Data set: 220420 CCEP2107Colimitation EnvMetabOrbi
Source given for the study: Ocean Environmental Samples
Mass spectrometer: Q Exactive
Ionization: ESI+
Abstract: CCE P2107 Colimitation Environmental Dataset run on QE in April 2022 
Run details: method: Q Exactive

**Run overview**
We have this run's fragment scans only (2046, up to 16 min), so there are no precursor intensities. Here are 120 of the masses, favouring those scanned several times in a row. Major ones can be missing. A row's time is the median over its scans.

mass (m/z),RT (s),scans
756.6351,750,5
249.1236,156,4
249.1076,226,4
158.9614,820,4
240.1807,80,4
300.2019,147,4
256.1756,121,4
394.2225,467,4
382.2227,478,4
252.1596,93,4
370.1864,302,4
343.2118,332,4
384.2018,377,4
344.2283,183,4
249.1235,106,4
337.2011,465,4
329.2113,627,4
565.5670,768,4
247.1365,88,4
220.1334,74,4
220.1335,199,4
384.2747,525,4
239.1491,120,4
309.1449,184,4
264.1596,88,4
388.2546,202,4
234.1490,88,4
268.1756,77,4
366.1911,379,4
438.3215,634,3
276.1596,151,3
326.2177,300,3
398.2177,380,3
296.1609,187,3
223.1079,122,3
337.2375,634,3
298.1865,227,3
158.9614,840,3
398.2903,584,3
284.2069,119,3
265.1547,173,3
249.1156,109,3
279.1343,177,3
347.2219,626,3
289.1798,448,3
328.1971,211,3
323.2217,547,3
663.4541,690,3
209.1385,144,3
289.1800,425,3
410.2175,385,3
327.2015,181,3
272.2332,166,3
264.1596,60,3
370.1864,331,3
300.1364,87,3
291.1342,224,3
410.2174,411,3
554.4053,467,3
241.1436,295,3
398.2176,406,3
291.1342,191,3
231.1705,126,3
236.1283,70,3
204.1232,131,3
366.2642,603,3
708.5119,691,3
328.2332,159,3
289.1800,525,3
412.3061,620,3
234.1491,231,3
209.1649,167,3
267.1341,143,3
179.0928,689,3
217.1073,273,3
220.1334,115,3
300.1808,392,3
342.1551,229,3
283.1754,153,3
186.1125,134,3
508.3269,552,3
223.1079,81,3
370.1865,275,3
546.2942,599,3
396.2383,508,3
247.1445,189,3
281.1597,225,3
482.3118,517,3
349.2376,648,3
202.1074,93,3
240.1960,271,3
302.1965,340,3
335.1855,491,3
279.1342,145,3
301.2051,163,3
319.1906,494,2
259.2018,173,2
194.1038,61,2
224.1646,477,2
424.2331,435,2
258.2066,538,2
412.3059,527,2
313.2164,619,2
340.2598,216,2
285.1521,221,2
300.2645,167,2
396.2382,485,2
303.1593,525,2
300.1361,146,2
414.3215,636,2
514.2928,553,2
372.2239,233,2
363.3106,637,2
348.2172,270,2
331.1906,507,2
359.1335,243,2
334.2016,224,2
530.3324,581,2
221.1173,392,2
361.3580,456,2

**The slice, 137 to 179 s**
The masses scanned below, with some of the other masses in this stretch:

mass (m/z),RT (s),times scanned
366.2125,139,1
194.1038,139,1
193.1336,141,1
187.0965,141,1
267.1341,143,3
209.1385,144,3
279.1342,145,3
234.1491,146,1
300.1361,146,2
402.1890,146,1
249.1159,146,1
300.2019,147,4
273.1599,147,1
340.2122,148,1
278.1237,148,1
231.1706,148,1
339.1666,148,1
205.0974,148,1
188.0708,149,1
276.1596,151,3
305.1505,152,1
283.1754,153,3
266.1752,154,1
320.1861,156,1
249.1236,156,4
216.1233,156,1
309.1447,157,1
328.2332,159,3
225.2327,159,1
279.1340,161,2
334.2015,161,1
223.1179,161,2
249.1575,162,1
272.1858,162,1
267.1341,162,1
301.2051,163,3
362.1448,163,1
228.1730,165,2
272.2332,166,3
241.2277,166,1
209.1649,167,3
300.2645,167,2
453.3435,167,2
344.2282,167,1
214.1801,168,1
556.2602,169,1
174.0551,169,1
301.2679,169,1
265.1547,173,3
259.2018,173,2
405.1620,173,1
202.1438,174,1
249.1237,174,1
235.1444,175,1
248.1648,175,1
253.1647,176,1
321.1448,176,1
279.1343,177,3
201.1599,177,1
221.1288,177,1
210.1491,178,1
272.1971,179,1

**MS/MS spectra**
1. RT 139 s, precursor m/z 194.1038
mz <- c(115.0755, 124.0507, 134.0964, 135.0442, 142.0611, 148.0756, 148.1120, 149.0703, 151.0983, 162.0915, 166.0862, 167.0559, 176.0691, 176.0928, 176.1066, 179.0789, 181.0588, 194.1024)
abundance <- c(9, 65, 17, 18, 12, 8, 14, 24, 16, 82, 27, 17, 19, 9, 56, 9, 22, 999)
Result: Likely formula C8H11N5O ([M+H]+, ion C8H12N5O+).

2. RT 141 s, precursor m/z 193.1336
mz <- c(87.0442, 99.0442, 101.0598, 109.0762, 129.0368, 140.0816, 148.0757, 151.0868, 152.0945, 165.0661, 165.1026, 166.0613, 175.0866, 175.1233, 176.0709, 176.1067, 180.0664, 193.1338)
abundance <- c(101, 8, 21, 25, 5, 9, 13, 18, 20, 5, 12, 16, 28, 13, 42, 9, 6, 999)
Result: Ion formula C11H17N2O+; adduct and structure open.

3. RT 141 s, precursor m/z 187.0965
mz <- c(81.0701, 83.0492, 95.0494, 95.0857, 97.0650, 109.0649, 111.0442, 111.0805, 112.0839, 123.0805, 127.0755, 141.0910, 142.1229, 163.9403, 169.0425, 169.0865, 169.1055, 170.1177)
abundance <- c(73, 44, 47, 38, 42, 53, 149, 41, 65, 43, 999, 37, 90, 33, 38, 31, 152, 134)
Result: Likely formula C9H14O4 ([M+H]+, ion C9H15O4+).
Fragment ions:
- 127.0755 C7H11O2+ (C2H4O2 lost)
- 123.0805 C8H11O+ (CH2O2 + H2O lost)
- 111.0805 C7H11O+ (C2H4O3 lost)
- 111.0442 C6H7O2+ (C3H8O2 lost)
- 109.0649 C7H9O+ (C2H6O3 lost)
- 97.0650 C6H9O+ (C3H6O3 lost)
- 95.0494 C6H7O+ (C3H8O3 lost)
- 83.0492 C5H7O+ (C4H8O3 lost)
- 81.0701 C6H9+ (C3H6O4 lost)

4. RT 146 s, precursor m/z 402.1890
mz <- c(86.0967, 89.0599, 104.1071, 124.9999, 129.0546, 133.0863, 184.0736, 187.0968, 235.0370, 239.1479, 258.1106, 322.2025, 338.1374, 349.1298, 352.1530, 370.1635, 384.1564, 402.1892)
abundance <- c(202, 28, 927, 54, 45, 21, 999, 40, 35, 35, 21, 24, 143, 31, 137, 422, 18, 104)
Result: Likely formula C15H32NO9P ([M+H]+, ion C15H33NO9P+).
Fragment ions:
- 402.1892 C15H33NO9P+ precursor
- 370.1635 C14H29NO8P+ (CH4O lost)
- 352.1530 C14H27NO7P+
- 338.1374 C13H25NO7P+
- 187.0968 C9H15O4+
- 184.0736 C5H15NO4P+
- 129.0546 C6H9O3+
- 124.9999 C2H6O4P+
- 104.1071 C5H14NO+
- 86.0967 C5H12N+

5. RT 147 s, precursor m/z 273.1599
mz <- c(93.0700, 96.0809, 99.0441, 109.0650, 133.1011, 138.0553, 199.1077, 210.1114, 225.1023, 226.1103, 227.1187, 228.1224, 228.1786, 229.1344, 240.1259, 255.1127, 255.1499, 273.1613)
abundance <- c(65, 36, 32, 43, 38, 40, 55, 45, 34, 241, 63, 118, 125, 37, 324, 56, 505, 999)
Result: Likely formula C16H20N2O2 ([M+H]+, ion C16H21N2O2+).
Fragment ions:
- 273.1613 C16H21N2O2+ precursor
- 255.1499 C16H19N2O+ (H2O lost)
- 240.1259 C15H16N2O+•
- 229.1344 C14H17N2O+ (C2H4O lost)
- 227.1187 C14H15N2O+ (C2H6O lost)
- 226.1103 C14H14N2O+•
- 225.1023 C14H13N2O+
- 138.0553 C7H8NO2+ (C9H13N lost)
- 109.0650 C7H9O+ (C9H12N2O lost)
- 99.0441 C5H7O2+ (C11H14N2 lost)
- 96.0809 C6H10N+ (C10H11NO2 lost)
- 93.0700 C7H9+ (C9H12N2O2 lost)

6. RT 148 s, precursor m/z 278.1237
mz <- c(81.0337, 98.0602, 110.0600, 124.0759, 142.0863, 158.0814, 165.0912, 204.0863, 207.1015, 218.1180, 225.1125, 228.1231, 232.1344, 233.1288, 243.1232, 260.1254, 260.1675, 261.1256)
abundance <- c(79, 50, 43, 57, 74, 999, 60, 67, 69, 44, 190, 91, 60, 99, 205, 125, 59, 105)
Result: Likely formula C11H19NO7 ([M+H]+, ion C11H20NO7+). Likely class: Carboxylic acids and derivatives. A better scan would help confirm this.
Fragment ions:
- 204.0863 C8H14NO5+ (C3H6O2 lost)
- 165.0912 C10H13O2+
- 158.0814 C7H12NO3+ (C4H8O4 lost)
- 142.0863 C7H12NO2+ (C4H8O5 lost)
- 124.0759 C7H10NO+ (C4H10O6 lost)
- 110.0600 C6H8NO+ (C5H12O6 lost)
- 98.0602 C5H8NO+ (C6H12O6 lost)
- 81.0337 C5H5O+ (C6H15NO6 lost)

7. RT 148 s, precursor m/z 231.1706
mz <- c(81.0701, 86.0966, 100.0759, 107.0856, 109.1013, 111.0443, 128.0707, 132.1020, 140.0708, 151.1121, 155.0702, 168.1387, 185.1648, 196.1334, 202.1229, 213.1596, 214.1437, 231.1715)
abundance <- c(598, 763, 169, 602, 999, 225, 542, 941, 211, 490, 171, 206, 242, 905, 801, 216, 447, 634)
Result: Ion formula C11H23N2O3+; adduct and structure open.
Fragment ions:
- 231.1715 C11H23N2O3+ precursor
- 214.1437 C11H20NO3+ (NH3 lost)
- 213.1596 C11H21N2O2+ (H2O lost)
- 196.1334 C11H18NO2+ (H2O + NH3 lost)
- 185.1648 C10H21N2O+ (CH2O2 lost)
- 168.1387 C10H18NO+ (CH5NO2 lost)
- 151.1121 C10H15O+
- 132.1020 C6H14NO2+ (C5H9NO lost)
- 128.0707 C6H10NO2+ (C5H13NO lost)
- 111.0443 C6H7O2+
- 109.1013 C8H13+ (C3H10N2O3 lost)
- 107.0856 C8H11+
- 100.0759 C5H10NO+ (C6H13NO2 lost)
- 86.0966 C5H12N+ (C6H11NO3 lost)
- 81.0701 C6H9+ (C5H14N2O3 lost)

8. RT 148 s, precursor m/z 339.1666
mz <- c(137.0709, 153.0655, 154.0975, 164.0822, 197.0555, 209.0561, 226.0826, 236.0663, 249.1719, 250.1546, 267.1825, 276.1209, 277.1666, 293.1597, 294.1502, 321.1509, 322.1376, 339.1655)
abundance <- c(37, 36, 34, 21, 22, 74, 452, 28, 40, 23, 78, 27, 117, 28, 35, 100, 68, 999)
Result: Ion formula probably C15H23N4O5+.
Fragment ions:
- 339.1655 C15H23N4O5+ precursor
- 277.1666 C14H21N4O2+ (CH2O3 lost)
- 267.1825 C13H23N4O2+ (C2O3 lost)
- 250.1546 C13H20N3O2+ (C2H3NO3 lost)
- 249.1719 C13H21N4O+ (C2H2O4 lost)
- 236.0663 C10H10N3O4+ (C5H13NO lost)
- 226.0826 C9H12N3O4+ (C6H11NO lost)
- 209.0561 C9H9N2O4+ (C6H14N2O lost)
- 197.0555 C8H9N2O4+ (C7H14N2O lost)
- 164.0822 C8H10N3O+ (C7H13NO4 lost)
- 154.0975 C7H12N3O+ (C8H11NO4 lost)
- 153.0655 C7H9N2O2+ (C8H14N2O3 lost)
- 137.0709 C7H9N2O+

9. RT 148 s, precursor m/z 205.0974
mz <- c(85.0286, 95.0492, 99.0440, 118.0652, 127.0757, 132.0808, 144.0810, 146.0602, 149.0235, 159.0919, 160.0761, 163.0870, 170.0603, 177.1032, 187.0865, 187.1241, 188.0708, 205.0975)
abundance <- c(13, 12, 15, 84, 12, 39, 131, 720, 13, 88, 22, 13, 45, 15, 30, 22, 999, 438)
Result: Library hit: Tryptophan; C11H12N2O2; [M+H]+; NC(Cc1c[nH]c2ccccc12)C(=O)O. Ambiguous: O=C(O)CNCc1c[nH]c2ccccc12 fits too.
Fragment ions:
- 205.0975 C11H13N2O2+ precursor
- 188.0708 C11H10NO2+ (NH3 lost)
- 170.0603 C11H8NO+ (H2O + NH3 lost)
- 160.0761 C10H10NO+ (CH3NO lost)
- 159.0919 C10H11N2+ (CH2O2 lost)
- 146.0602 C9H8NO+ (C2H5NO lost)
- 144.0810 C10H10N+ (CH3NO2 lost)
- 132.0808 C9H10N+ (C2H3NO2 lost)
- 118.0652 C8H8N+ (C3H5NO2 lost)

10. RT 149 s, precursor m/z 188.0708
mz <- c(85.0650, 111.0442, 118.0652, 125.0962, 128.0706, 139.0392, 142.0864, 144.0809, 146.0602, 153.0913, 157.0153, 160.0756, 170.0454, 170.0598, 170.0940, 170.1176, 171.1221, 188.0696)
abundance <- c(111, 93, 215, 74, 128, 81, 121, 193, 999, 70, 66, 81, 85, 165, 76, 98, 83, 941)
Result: Appears at about the same time as scan 9, and together they fit one molecule, C11H12N2O2, as [M+H]+ there and [M+H-NH3]+ here. The ion is then C11H10NO2+.
Fragment ions:
- 188.0696 C11H10NO2+ precursor
- 170.0598 C11H8NO+ (H2O lost)
- 160.0756 C10H10NO+ (CO lost)
- 146.0602 C9H8NO+ (C2H2O lost)
- 144.0809 C10H10N+ (CO2 lost)
- 118.0652 C8H8N+ (C3H2O2 lost)
- 111.0442 C6H7O2+ (C5H3N lost)

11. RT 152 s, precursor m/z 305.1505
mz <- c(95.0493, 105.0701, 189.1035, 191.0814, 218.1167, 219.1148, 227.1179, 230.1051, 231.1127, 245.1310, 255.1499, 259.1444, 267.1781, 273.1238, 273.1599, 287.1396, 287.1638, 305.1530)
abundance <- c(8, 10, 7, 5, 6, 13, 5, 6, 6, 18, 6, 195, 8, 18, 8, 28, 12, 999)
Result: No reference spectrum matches. Candidate ion formulas, none certain: C16H21N2O4+, score 0.72. Top candidate: [M+H]+ of C16H20N2O4. Assuming C16H21N2O4+: fragments: 287.1396 C16H19N2O3+, 273.1238 C15H17N2O3+, 259.1444 C15H19N2O2+, 105.0701 C8H9+. Precursor loses H2O to 287.1396, CH2O2 to 259.1444.

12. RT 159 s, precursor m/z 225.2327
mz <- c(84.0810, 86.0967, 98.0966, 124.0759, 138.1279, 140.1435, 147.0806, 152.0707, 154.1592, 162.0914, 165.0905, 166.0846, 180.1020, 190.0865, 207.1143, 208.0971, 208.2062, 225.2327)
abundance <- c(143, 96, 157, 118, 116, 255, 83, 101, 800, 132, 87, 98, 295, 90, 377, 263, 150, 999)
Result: Likely formula C14H28N2 ([M+H]+, ion C14H29N2+).

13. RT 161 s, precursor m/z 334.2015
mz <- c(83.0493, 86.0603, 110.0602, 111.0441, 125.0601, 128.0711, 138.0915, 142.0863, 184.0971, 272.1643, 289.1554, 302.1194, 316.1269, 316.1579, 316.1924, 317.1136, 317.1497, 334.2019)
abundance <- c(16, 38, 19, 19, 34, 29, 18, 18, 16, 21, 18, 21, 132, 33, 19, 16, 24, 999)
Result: Likely formula C19H27NO4 ([M+H]+, ion C19H28NO4+).
Fragment ions:
- 334.2019 C19H28NO4+ precursor
- 272.1643 C17H22NO2+ (C2H6O2 lost)
- 184.0971 C9H14NO3+ (C10H14O lost)
- 142.0863 C7H12NO2+ (C12H16O2 lost)
- 138.0915 C8H12NO+ (C11H16O3 lost)
- 128.0711 C6H10NO2+
- 125.0601 C7H9O2+
- 111.0441 C6H7O2+
- 110.0602 C6H8NO+
- 86.0603 C4H8NO+
- 83.0493 C5H7O+

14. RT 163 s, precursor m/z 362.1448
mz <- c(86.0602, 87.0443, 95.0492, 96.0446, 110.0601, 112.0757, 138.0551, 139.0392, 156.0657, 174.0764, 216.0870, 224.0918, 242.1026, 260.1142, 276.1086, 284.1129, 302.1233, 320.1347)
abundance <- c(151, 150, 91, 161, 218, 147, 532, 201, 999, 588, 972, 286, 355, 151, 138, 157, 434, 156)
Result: Ion formula C15H24NO9+; adduct and structure open.
Fragment ions:
- 320.1347 C13H22NO8+ (C2H2O lost)
- 302.1233 C13H20NO7+ (C2H4O2 lost)
- 284.1129 C13H18NO6+ (C2H6O3 lost)
- 276.1086 C11H18NO7+ (C4H6O2 lost)
- 242.1026 C11H16NO5+ (C4H8O4 lost)
- 224.0918 C11H14NO4+ (C4H10O5 lost)
- 216.0870 C9H14NO5+ (C6H10O4 lost)
- 174.0764 C7H12NO4+ (C8H12O5 lost)
- 156.0657 C7H10NO3+
- 139.0392 C7H7O3+
- 138.0551 C7H8NO2+
- 112.0757 C6H10NO+
- 110.0601 C6H8NO+
- 96.0446 C5H6NO+
- 95.0492 C6H7O+
- 87.0443 C4H7O2+
- 86.0602 C4H8NO+

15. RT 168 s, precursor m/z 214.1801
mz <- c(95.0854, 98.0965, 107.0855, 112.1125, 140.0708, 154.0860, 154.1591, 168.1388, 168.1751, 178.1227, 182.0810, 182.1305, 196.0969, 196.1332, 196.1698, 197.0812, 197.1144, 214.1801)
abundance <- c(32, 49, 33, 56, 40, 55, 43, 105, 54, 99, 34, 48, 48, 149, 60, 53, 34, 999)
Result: Likely formula C12H23NO2 ([M+H]+, ion C12H24NO2+).
Fragment ions:
- 214.1801 C12H24NO2+ precursor
- 196.1698 C12H22NO+ (H2O lost)
- 168.1751 C11H22N+ (CH2O2 lost)
- 168.1388 C10H18NO+ (C2H6O lost)
- 154.1591 C10H20N+ (C2H4O2 lost)
- 112.1125 C7H14N+ (C5H10O2 lost)
- 107.0855 C8H11+
- 98.0965 C6H12N+ (C6H12O2 lost)
- 95.0854 C7H11+ (C5H13NO2 lost)

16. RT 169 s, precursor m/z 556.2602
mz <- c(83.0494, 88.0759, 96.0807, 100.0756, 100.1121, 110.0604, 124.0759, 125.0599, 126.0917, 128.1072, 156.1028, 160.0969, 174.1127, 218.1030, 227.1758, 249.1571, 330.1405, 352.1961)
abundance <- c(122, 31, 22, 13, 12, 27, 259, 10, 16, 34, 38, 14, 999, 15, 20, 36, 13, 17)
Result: Formula only (level 4): ion C23H42NO14+; adduct uncertain.
Fragment ions:
- 174.1127 C8H16NO3+
- 83.0494 C5H7O+

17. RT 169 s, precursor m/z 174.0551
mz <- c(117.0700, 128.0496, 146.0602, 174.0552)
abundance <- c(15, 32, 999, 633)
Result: Likely formula C10H7NO2 ([M+H]+, ion C10H8NO2+).
Candidates for C10H7NO2 [M+H]+, with the chance of each:
- 2-quinolinecarboxylic acid, O=C(O)c1ccc2ccccc2n1 (0.26)
- N-Phenylmaleimide, O=C1C=CC(=O)N1c1ccccc1 (0.08)
- something else (0.66)
Fragment ions:
- 174.0552 C10H8NO2+ precursor
- 146.0602 C9H8NO+ (CO lost)

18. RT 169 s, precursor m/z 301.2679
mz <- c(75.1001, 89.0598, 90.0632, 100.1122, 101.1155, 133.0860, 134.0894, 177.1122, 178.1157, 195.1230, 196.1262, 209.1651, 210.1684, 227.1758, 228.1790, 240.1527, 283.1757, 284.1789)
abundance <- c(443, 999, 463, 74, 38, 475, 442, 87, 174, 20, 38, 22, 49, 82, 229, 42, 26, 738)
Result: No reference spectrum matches. Formula: undetermined. By mass alone: 100.1122 C6H14N+, 89.0598 C4H9O2+. Possible markers: 89.0598 (polyethylene glycol unit).

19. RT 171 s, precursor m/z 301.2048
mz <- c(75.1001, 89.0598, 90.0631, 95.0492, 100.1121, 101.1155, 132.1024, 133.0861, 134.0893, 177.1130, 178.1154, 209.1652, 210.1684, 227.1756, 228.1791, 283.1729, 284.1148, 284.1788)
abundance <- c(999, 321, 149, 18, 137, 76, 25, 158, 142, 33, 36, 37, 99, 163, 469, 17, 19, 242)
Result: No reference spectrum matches. Formula: undetermined. Precursor loses NH3 to 284.1788. By mass alone: 100.1121 C6H14N+, 89.0598 C4H9O2+. Possible markers: 89.0598 (polyethylene glycol unit).

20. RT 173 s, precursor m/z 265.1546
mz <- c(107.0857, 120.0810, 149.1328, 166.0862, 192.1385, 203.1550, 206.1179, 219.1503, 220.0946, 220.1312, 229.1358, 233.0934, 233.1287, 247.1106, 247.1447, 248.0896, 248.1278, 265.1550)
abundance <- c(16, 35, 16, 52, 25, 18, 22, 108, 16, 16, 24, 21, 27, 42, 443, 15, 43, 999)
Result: Ion formula C14H21N2O3+; adduct and structure open.
Fragment ions:
- 265.1550 C14H21N2O3+ precursor
- 248.1278 C14H18NO3+ (NH3 lost)
- 247.1447 C14H19N2O2+ (H2O lost)
- 233.1287 C13H17N2O2+ (CH4O lost)
- 219.1503 C13H19N2O+ (CH2O2 lost)
- 206.1179 C12H16NO2+ (C2H5NO lost)
- 203.1550 C13H19N2+ (CH2O3 lost)
- 192.1385 C12H18NO+ (C2H3NO2 lost)
- 166.0862 C9H12NO2+ (C5H9NO lost)
- 120.0810 C8H10N+ (C6H11NO3 lost)

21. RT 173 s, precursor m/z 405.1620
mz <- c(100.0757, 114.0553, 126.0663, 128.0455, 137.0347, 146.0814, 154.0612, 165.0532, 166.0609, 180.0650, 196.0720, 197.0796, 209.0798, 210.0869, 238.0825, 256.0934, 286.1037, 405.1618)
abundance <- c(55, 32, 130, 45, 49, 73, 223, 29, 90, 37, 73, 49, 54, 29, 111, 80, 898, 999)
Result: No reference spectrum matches. Candidate ion formulas, none certain: C15H25N4O9+, score 0.47. By mass alone: 166.0609 C7H8N3O2+, 154.0612 C6H8N3O2+, 146.0814 C6H12NO3+, 126.0663 C5H8N3O+, 100.0757 C5H10NO+.

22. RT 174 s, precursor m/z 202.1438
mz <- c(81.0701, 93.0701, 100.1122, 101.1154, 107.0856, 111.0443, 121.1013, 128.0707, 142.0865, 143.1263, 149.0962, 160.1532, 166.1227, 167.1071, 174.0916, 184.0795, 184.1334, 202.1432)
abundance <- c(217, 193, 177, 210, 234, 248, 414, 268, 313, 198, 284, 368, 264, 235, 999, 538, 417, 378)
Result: Ion formula C10H20NO3+; adduct and structure open.
Fragment ions:
- 202.1432 C10H20NO3+ precursor
- 184.1334 C10H18NO2+ (H2O lost)
- 167.1071 C10H15O2+ (H2O + NH3 lost)
- 166.1227 C10H16NO+ (2 H2O lost)
- 149.0962 C10H13O+ (2 H2O + NH3 lost)
- 142.0865 C7H12NO2+ (C3H8O lost)
- 128.0707 C6H10NO2+ (C4H10O lost)
- 111.0443 C6H7O2+
- 107.0856 C8H11+
- 100.1122 C6H14N+ (C4H6O3 lost)
- 93.0701 C7H9+
- 81.0701 C6H9+ (C4H11NO3 lost)

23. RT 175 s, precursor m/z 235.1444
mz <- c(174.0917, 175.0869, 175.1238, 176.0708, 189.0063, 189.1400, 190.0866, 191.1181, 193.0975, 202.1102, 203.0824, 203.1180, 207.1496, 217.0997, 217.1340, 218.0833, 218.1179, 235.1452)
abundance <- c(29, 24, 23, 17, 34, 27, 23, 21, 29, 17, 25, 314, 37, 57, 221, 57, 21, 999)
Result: Ion formula C13H19N2O2+; adduct and structure open. This ion alone may not settle the call.
Fragment ions:
- 235.1452 C13H19N2O2+ precursor
- 218.1179 C13H16NO2+ (NH3 lost)
- 217.1340 C13H17N2O+ (H2O lost)
- 207.1496 C12H19N2O+ (CO lost)
- 203.1180 C12H15N2O+ (CH4O lost)
- 193.0975 C10H13N2O2+ (C3H6 lost)
- 191.1181 C11H15N2O+ (C2H4O lost)
- 190.0866 C11H12NO2+ (C2H7N lost)
- 176.0708 C10H10NO2+ (C3H9N lost)
- 175.1238 C11H15N2+ (C2H4O2 lost)
- 175.0869 C10H11N2O+ (C3H8O lost)
- 174.0917 C11H12NO+ (C2H7NO lost)

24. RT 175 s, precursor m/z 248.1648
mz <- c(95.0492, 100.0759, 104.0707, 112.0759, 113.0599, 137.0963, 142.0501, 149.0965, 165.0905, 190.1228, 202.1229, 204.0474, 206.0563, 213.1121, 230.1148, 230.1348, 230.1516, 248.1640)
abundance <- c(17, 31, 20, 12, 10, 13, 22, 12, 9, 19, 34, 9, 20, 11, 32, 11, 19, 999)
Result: Likely formula C15H21NO2 ([M+H]+, ion C15H22NO2+).
Fragment ions:
- 248.1640 C15H22NO2+ precursor
- 202.1229 C13H16NO+ (C2H6O lost)
- 190.1228 C12H16NO+ (C3H6O lost)
- 165.0905 C10H13O2+ (C5H9N lost)
- 149.0965 C10H13O+ (C5H9NO lost)
- 137.0963 C9H13O+ (C6H9NO lost)
- 113.0599 C6H9O2+ (C9H13N lost)
- 112.0759 C6H10NO+ (C9H12O lost)
- 104.0707 C4H10NO2+ (C11H12 lost)
- 100.0759 C5H10NO+ (C10H12O lost)
- 95.0492 C6H7O+ (C9H15NO lost)

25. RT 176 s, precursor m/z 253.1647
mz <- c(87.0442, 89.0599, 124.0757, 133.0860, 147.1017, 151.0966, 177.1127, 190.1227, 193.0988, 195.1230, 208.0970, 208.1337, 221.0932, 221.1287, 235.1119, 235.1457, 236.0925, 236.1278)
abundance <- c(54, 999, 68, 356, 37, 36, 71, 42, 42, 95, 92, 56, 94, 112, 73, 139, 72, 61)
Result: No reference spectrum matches. Candidate ion formulas, none certain: C11H25O6+, score 0.42. By mass alone: 124.0757 C7H10NO+, 89.0599 C4H9O2+. Possible markers: 89.0599 (polyethylene glycol unit).

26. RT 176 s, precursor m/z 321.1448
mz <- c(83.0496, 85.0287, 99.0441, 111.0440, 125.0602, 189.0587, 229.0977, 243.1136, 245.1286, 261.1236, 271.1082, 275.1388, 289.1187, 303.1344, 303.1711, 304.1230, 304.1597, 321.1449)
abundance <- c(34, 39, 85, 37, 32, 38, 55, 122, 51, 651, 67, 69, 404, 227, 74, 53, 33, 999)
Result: Ion formula C16H21N2O5+; adduct and structure open.
Fragment ions:
- 321.1449 C16H21N2O5+ precursor
- 303.1344 C16H19N2O4+ (H2O lost)
- 289.1187 C15H17N2O4+ (CH4O lost)
- 275.1388 C15H19N2O3+ (CH2O2 lost)
- 271.1082 C15H15N2O3+
- 261.1236 C14H17N2O3+ (C2H4O2 lost)
- 245.1286 C14H17N2O2+ (C2H4O3 lost)
- 243.1136 C14H15N2O2+ (C2H6O3 lost)
- 229.0977 C13H13N2O2+ (C3H8O3 lost)
- 125.0602 C7H9O2+ (C9H12N2O3 lost)
- 111.0440 C6H7O2+
- 99.0441 C5H7O2+
- 85.0287 C4H5O2+
- 83.0496 C5H7O+

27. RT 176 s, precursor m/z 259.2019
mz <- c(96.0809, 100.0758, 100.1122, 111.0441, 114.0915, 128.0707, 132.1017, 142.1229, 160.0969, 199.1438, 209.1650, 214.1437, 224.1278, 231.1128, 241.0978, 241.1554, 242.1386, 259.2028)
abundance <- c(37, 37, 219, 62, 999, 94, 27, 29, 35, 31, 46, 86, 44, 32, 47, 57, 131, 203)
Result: Likely formula C13H26N2O3 ([M+H]+, ion C13H27N2O3+).
Fragment ions:
- 259.2028 C13H27N2O3+ precursor
- 214.1437 C11H20NO3+ (C2H7N lost)
- 209.1650 C12H21N2O+
- 128.0707 C6H10NO2+ (C7H17NO lost)
- 114.0915 C6H12NO+ (C7H15NO2 lost)
- 111.0441 C6H7O2+
- 100.1122 C6H14N+ (C7H13NO3 lost)

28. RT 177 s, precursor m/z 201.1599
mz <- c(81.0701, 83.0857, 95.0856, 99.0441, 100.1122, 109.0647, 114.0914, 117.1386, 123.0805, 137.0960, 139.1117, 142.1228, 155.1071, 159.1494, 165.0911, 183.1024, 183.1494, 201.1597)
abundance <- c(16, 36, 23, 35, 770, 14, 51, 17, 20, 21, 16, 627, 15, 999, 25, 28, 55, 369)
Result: Neutral formula C10H20N2O2 ([M+H]+); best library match N,n'-diacetyl-1,6-diaminohexane, SMILES CC(=O)NCCCCCCNC(C)=O.
Fragment ions:
- 201.1597 C10H21N2O2+ precursor
- 183.1494 C10H19N2O+ (H2O lost)
- 159.1494 C8H19N2O+ (C2H2O lost)
- 142.1228 C8H16NO+ (*CCCCCCNC(C)=O)
- 117.1386 C6H17N2+ (C4H4O2 lost)
- 100.1122 C6H14N+ (C4H7NO2 lost)
- 83.0857 C6H11+ (C4H10N2O2 lost)

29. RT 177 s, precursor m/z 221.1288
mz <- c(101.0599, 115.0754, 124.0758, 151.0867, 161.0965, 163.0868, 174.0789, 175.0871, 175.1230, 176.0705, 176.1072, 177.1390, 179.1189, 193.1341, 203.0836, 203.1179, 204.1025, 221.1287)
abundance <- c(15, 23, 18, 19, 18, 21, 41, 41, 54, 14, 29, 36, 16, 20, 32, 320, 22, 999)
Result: Likely formula C12H16N2O2 ([M+H]+, ion C12H17N2O2+). A better scan would help confirm this.
Fragment ions:
- 221.1287 C12H17N2O2+ precursor
- 204.1025 C12H14NO2+ (NH3 lost)
- 203.1179 C12H15N2O+ (H2O lost)
- 193.1341 C11H17N2O+ (CO lost)
- 179.1189 C10H15N2O+ (C2H2O lost)
- 177.1390 C11H17N2+ (CO2 lost)
- 176.1072 C11H14NO+ (CH3NO lost)
- 176.0705 C10H10NO2+ (C2H7N lost)
- 175.1230 C11H15N2+ (CH2O2 lost)
- 175.0871 C10H11N2O+ (C2H6O lost)
- 174.0789 C10H10N2O+•
- 163.0868 C9H11N2O+ (C3H6O lost)
- 161.0965 C11H13O+ (CH4N2O lost)
- 151.0867 C8H11N2O+ (C4H6O lost)
- 124.0758 C7H10NO+ (C5H7NO lost)
- 115.0754 C6H11O2+ (C6H6N2 lost)
- 101.0599 C5H9O2+ (C7H8N2 lost)

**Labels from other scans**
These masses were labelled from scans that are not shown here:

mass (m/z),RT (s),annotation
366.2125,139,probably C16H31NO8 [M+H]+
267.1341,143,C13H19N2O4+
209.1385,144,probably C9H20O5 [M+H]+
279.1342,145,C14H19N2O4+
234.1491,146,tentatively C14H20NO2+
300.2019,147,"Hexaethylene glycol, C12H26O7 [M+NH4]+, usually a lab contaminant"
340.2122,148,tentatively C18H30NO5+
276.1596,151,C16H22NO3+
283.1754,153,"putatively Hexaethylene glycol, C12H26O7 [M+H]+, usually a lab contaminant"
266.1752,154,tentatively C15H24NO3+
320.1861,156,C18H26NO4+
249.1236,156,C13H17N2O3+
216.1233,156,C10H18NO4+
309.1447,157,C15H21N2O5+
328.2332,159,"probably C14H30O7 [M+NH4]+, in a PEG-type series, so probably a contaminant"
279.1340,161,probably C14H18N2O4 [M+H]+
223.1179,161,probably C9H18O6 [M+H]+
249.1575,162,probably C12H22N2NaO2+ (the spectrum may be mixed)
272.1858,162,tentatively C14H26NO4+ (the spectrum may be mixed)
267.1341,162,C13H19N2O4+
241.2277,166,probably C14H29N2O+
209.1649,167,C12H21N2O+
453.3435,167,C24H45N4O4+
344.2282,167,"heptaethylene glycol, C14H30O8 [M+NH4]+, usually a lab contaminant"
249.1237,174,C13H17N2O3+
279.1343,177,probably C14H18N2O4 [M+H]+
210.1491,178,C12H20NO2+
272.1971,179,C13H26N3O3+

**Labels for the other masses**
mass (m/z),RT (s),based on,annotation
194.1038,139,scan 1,probably C8H11N5O [M+H]+
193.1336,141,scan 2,probably C11H17N2O+
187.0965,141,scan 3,probably C9H14O4 [M+H]+
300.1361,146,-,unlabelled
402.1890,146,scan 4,probably C15H32NO9P [M+H]+
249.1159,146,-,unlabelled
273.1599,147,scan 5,probably C16H20N2O2 [M+H]+
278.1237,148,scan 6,probably C11H19NO7 [M+H]+
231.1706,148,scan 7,C11H23N2O3+
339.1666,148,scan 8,tentatively C15H23N4O5+
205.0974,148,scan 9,"putatively Tryptophan or an isomer, C11H12N2O2 [M+H]+"
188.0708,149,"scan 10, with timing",probably [M+H-NH3]+ of the molecule that gives 205.0974 (putatively Tryptophan or an isomer)
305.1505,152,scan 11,unlabelled
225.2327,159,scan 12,probably C14H28N2 [M+H]+
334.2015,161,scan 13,probably C19H27NO4 [M+H]+
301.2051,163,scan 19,unlabelled
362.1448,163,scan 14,C15H24NO9+
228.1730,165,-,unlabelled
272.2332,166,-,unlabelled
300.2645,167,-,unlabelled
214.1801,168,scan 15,probably C12H23NO2 [M+H]+
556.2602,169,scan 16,C23H42NO14+
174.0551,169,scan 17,probably C10H7NO2 [M+H]+
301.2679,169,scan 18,unlabelled
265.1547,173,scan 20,C14H21N2O3+
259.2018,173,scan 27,probably C13H26N2O3 [M+H]+
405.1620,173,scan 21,unlabelled
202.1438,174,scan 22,C10H20NO3+
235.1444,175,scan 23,probably C13H19N2O2+
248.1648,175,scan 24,probably C15H21NO2 [M+H]+
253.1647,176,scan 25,unlabelled
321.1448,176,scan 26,C16H21N2O5+
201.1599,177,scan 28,"putatively N,n'-diacetyl-1,6-diaminohexane, C10H20N2O2 [M+H]+"
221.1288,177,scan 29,probably C12H16N2O2 [M+H]+

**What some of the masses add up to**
- At 148 s, 2 masses probably come from one molecule, putatively Tryptophan or an isomer (C11H12N2O2): 205.0974 [M+H]+ and 188.0708 [M+H-NH3]+.